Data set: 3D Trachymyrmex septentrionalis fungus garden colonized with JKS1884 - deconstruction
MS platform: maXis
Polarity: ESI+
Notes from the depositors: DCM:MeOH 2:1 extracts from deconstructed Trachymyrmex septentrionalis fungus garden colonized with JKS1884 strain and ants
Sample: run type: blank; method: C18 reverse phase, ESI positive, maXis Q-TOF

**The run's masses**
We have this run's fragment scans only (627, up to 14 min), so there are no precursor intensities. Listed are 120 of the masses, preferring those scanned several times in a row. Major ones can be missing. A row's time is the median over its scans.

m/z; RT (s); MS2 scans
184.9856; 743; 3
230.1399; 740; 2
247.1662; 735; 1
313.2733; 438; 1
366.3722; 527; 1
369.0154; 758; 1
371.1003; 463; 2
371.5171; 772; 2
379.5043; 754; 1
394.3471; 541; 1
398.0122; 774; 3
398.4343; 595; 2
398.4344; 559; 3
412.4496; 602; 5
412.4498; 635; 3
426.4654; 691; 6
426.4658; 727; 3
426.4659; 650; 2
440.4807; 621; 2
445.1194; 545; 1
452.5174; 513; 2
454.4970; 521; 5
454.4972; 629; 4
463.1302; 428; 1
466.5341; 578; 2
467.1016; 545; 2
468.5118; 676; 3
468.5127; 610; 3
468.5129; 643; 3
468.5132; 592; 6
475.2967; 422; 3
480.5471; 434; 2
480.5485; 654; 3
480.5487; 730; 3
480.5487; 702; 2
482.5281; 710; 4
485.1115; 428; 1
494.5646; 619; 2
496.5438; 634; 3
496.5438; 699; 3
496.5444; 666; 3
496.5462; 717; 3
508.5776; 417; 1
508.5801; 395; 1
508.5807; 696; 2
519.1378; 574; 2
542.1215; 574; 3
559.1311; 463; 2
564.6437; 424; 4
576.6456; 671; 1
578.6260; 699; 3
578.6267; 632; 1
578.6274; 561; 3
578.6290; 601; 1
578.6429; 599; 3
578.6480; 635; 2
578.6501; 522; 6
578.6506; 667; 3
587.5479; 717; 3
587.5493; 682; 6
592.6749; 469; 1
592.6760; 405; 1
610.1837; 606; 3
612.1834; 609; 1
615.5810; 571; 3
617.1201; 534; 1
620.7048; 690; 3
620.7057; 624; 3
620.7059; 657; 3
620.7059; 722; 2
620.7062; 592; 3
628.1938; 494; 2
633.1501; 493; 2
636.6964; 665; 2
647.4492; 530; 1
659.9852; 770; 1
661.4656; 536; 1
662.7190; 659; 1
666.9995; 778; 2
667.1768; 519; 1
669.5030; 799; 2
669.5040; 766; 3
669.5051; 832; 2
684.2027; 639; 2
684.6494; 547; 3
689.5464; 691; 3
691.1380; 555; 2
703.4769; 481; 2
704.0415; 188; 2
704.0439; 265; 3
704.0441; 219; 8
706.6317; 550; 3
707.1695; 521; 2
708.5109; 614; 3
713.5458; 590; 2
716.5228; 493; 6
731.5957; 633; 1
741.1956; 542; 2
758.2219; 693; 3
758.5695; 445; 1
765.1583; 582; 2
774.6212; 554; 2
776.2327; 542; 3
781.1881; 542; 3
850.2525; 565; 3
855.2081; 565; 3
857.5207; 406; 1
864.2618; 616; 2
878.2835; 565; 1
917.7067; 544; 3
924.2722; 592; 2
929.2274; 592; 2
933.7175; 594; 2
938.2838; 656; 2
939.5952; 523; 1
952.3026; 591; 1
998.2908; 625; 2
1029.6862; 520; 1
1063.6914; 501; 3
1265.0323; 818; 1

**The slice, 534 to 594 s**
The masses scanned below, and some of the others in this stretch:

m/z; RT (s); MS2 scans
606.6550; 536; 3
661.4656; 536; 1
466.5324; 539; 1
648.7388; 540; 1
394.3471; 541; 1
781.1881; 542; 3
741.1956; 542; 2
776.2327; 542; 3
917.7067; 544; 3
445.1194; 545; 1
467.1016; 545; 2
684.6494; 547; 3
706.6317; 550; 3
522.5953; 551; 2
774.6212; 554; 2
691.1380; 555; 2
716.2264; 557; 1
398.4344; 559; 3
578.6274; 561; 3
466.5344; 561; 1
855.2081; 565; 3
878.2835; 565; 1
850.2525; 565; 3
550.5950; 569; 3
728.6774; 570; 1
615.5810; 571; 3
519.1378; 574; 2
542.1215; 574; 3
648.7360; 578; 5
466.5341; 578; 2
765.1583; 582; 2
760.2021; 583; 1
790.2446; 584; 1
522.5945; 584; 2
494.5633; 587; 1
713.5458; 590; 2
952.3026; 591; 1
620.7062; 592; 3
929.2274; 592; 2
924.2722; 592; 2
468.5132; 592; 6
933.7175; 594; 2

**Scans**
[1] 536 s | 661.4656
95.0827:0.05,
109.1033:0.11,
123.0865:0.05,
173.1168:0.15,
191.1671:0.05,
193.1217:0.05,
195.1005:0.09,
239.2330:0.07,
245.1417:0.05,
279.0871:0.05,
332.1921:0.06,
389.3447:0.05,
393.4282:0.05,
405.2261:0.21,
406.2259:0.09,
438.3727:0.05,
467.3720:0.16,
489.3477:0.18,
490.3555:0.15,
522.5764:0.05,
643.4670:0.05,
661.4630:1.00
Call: Tentative composition C37H66NaO8+. This scan alone may not settle the call.

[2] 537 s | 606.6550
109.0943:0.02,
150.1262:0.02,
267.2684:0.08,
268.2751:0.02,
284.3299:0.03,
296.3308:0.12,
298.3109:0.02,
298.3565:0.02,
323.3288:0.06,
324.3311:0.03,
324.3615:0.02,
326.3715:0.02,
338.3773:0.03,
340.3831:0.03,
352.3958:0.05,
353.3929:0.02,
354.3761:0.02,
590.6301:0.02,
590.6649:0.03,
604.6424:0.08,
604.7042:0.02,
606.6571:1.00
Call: Tentative formulas, best first: C41H84NO+ 0.42.

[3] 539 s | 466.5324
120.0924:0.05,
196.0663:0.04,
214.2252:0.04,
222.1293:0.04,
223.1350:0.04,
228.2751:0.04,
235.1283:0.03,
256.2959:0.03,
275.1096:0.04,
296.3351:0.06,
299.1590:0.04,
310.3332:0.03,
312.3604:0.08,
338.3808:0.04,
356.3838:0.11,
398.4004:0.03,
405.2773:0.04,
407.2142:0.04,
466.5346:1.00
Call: Tentative composition C32H68N+. This scan alone may not settle the call.

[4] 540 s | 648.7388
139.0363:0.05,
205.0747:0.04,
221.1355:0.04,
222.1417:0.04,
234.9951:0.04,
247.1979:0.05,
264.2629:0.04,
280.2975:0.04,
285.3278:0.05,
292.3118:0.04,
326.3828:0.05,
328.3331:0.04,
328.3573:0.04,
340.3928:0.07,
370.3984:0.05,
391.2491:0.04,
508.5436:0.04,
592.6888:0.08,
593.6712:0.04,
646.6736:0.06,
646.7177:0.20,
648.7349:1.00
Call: Tentative composition C45H94N+. This scan alone may not settle the call.

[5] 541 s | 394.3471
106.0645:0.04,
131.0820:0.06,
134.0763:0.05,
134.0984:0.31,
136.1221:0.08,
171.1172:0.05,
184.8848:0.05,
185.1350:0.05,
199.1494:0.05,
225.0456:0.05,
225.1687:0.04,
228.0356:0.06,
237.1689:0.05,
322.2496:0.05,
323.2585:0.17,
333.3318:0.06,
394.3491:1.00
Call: Tentative composition C28H44N+.

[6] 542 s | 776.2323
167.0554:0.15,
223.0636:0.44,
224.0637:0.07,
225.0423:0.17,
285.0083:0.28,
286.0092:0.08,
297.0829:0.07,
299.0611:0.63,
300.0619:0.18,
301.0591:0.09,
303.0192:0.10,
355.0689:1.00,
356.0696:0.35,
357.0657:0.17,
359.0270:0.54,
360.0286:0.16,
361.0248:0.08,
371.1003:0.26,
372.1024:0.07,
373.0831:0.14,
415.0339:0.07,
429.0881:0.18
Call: Likely siloxane background ion. (p = 0.95)

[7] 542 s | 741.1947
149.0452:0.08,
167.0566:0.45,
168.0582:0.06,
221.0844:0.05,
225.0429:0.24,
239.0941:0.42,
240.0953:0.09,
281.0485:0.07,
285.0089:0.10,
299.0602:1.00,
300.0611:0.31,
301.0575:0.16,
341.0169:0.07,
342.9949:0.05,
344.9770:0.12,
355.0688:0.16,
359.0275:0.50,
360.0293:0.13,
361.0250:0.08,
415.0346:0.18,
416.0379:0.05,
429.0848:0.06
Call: Likely siloxane background ion. (p = 0.95)

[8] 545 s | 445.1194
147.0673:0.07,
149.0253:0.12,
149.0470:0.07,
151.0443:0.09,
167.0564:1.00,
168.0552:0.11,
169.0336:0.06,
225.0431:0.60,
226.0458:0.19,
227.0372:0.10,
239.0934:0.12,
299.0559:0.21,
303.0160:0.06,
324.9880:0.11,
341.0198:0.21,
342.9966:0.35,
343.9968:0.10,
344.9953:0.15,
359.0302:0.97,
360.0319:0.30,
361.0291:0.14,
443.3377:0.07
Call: Likely siloxane background ion. (p = 0.95)

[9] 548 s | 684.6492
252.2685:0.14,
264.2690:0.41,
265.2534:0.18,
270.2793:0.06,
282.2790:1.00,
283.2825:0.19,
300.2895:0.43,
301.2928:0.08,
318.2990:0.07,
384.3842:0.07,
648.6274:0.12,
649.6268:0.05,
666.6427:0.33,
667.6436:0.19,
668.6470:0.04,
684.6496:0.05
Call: Tentatively the lipid Cer 42:0;O4 (C42H85NO5, [M+H]+). (p = 0.53).
Peaks:
  684.6496 = C42H86NO5+ precursor
  666.6427 = C42H84NO4+ loss of H2O
  648.6274 = C42H82NO3+ loss of 2 H2O
  384.3842 = C24H50NO2+
  318.2990 = C18H40NO3+
  300.2895 = C18H38NO2+
  282.2790 = C18H36NO+
  270.2793 = C17H36NO+
  265.2534 = C18H33O+
  264.2690 = C18H34N+
  252.2685 = C17H34N+

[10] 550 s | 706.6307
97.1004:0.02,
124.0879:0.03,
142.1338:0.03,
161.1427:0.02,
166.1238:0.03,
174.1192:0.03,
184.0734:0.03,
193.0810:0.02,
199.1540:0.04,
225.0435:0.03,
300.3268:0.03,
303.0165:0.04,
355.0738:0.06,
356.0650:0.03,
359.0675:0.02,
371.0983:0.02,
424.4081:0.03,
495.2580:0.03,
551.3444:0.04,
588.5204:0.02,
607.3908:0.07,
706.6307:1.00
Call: Appears at about the same time as scan 9, and the two masses fit one molecule, C42H85NO5, as [M+H]+ there and [M+Na]+ here. Without that clue: Fragments with one fitting formula: 166.1238 C10H16NO+, 142.1338 C7H16N3+.

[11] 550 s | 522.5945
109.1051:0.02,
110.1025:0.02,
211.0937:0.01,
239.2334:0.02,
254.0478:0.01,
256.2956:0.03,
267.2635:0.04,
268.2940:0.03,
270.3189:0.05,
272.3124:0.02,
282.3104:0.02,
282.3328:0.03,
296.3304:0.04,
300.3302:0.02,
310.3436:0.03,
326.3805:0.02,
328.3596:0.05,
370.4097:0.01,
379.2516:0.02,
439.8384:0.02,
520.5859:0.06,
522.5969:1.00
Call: Tentative composition C36H76N+. This scan alone may not settle the call.

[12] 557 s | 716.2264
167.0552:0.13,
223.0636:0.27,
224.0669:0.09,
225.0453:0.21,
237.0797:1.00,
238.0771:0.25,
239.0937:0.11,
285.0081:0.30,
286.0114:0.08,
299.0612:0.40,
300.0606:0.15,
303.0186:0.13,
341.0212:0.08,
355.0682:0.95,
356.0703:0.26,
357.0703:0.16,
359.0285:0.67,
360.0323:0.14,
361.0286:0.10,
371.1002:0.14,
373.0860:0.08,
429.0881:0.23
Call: Likely siloxane background ion. (p = 0.95)

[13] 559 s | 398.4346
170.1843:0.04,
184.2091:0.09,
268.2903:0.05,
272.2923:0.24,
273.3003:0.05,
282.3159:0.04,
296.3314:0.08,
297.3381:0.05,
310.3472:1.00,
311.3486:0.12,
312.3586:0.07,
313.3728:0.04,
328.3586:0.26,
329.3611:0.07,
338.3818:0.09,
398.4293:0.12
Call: Tentative composition C26H56NO+. This scan alone may not settle the call. (p = 0.81).
Peaks:
  328.3586 = C21H46NO+ loss of C5H10
  310.3472 = C21H44N+ loss of C5H12O
  296.3314 = C20H42N+ loss of C6H14O
  282.3159 = C19H40N+ loss of C7H16O

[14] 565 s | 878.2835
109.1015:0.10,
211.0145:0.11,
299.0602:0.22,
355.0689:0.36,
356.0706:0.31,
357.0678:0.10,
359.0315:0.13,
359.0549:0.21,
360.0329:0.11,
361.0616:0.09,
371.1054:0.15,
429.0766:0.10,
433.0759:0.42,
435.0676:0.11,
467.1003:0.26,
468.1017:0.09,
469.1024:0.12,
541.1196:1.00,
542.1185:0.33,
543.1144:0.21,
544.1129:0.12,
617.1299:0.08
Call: Likely siloxane background ion. This scan alone may not settle the call. (p = 0.93)

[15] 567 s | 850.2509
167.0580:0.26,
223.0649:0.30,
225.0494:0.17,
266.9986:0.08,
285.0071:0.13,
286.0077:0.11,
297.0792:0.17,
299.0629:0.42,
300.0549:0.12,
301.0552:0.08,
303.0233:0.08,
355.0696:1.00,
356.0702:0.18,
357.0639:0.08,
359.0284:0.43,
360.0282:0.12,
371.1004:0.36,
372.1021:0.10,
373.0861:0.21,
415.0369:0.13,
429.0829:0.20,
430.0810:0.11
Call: Likely siloxane background ion. (p = 0.95)

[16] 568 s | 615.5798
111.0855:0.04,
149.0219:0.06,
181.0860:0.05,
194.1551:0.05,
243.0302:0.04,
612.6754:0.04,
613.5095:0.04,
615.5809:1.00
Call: The ion is C38H76N2NaO2+. Another ion of the same compound would help confirm this.

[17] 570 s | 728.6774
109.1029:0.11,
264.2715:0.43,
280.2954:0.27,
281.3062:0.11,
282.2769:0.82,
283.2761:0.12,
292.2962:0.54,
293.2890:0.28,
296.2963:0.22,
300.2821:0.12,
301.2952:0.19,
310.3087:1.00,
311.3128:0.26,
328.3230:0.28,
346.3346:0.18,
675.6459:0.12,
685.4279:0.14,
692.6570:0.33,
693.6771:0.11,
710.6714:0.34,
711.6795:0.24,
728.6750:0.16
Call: Tentative composition C44H90NO6+. This scan alone may not settle the call.

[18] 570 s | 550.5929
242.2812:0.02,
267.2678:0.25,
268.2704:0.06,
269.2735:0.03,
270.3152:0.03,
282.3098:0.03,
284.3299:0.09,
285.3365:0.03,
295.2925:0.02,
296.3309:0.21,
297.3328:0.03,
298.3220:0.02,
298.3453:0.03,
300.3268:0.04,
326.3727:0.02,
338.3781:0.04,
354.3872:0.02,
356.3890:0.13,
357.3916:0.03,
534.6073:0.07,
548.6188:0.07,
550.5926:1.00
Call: Tentative formulas, best first: C37H76NO+ 0.60. If right, neutral C37H75NO, [M+H]+. If C37H76NO+: fragments: 356.3890 C23H50NO+, 338.3781 C23H48N+, 300.3268 C19H42NO+, 296.3309 C20H42N+, 270.3152 C18H40N+, 267.2678 C18H35O+.

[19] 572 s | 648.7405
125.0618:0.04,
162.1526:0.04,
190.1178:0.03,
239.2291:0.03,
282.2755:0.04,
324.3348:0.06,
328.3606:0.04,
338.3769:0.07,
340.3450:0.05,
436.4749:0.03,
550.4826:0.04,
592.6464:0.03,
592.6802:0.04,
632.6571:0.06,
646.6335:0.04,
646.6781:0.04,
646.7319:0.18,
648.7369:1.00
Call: Tentative composition C45H94N+. This scan alone may not settle the call.

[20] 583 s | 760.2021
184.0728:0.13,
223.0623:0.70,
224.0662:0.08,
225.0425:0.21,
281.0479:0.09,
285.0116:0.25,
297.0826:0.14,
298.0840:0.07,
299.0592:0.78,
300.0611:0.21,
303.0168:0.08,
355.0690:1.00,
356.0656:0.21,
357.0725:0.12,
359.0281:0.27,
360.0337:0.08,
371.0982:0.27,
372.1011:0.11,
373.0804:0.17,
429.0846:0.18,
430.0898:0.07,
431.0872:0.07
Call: Likely siloxane background ion. (p = 0.95)

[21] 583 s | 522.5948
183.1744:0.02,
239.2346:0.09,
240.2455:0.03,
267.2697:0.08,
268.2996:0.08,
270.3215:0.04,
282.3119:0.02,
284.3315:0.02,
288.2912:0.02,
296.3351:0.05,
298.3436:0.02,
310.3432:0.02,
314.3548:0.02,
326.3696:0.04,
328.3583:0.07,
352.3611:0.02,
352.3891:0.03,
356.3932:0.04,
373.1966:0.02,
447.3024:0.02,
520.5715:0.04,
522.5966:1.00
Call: Tentative composition C36H76N+. This scan alone may not settle the call.

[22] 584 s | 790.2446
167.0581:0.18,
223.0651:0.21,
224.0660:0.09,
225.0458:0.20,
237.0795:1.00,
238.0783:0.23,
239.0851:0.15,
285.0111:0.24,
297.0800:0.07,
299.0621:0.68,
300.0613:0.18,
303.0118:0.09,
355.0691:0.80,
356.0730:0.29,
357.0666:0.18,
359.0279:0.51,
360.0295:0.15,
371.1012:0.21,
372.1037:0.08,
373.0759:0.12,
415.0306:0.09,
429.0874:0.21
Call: Likely siloxane background ion. (p = 0.95)

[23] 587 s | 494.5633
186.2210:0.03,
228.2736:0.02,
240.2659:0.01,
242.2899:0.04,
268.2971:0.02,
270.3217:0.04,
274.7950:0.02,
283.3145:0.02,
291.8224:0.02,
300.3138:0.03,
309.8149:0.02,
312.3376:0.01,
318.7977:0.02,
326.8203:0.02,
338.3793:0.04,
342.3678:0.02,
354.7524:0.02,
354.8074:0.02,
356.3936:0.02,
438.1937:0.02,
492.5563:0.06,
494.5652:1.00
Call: Tentative composition C34H72N+. This scan alone may not settle the call.

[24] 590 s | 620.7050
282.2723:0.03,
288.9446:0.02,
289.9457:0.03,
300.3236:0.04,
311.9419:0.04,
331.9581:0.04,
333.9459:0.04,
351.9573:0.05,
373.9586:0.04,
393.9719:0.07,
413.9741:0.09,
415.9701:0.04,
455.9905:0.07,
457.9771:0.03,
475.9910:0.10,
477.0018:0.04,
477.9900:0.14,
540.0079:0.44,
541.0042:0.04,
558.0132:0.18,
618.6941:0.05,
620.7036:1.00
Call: Likely inorganic or metal-containing ion. (p = 0.80)

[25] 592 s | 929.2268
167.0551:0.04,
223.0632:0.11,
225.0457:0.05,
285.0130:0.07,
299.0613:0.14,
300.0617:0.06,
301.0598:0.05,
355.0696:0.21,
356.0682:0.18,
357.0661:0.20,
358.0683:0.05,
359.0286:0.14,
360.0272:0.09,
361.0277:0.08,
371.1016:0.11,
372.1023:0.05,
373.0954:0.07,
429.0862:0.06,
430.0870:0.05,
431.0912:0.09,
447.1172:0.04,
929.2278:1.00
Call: Likely siloxane background ion. (p = 0.95)

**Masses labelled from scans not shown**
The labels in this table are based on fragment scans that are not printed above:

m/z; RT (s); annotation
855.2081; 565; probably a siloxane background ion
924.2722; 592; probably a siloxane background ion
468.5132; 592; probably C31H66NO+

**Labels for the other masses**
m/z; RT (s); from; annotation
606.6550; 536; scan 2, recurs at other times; unassigned (perhaps background, or a peak's tail)
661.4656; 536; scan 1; tentatively C37H66NaO8+
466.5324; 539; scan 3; tentatively C32H68N+
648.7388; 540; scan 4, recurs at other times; tentatively C45H94N+ (perhaps background, or a peak's tail)
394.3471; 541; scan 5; tentatively C28H44N+
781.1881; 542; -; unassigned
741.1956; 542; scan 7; probably a siloxane background ion
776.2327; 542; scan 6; probably a siloxane background ion
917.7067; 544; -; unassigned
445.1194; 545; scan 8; probably a siloxane background ion
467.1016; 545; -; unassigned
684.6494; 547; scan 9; tentatively Cer 42:0;O4, C42H85NO5 [M+H]+
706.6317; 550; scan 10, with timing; probably [M+Na]+ of the molecule that gives 684.6494 (tentatively Cer 42:0;O4)
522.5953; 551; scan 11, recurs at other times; tentatively C36H76N+ (perhaps background, or a peak's tail)
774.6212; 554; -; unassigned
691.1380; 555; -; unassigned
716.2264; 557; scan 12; probably a siloxane background ion
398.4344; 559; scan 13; tentatively C26H56NO+
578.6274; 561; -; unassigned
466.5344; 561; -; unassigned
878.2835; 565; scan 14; probably a siloxane background ion
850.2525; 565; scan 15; probably a siloxane background ion
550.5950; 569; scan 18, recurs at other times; unassigned (perhaps background, or a peak's tail)
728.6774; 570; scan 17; tentatively C44H90NO6+
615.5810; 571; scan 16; probably C38H76N2NaO2+
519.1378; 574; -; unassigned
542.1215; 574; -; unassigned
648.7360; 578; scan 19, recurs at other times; tentatively C45H94N+ (perhaps background, or a peak's tail)
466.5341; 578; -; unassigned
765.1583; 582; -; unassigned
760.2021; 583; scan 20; probably a siloxane background ion
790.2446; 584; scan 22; probably a siloxane background ion
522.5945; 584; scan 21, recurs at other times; tentatively C36H76N+ (perhaps background, or a peak's tail)
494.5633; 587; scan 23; tentatively C34H72N+
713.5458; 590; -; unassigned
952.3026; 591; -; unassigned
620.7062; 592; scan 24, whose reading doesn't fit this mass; unassigned
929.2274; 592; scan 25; probably a siloxane background ion
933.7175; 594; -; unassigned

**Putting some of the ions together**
- At 547 s, 2 masses probably come from one molecule, tentatively Cer 42:0;O4 (C42H85NO5): 684.6494 [M+H]+ and 706.6317 [M+Na]+.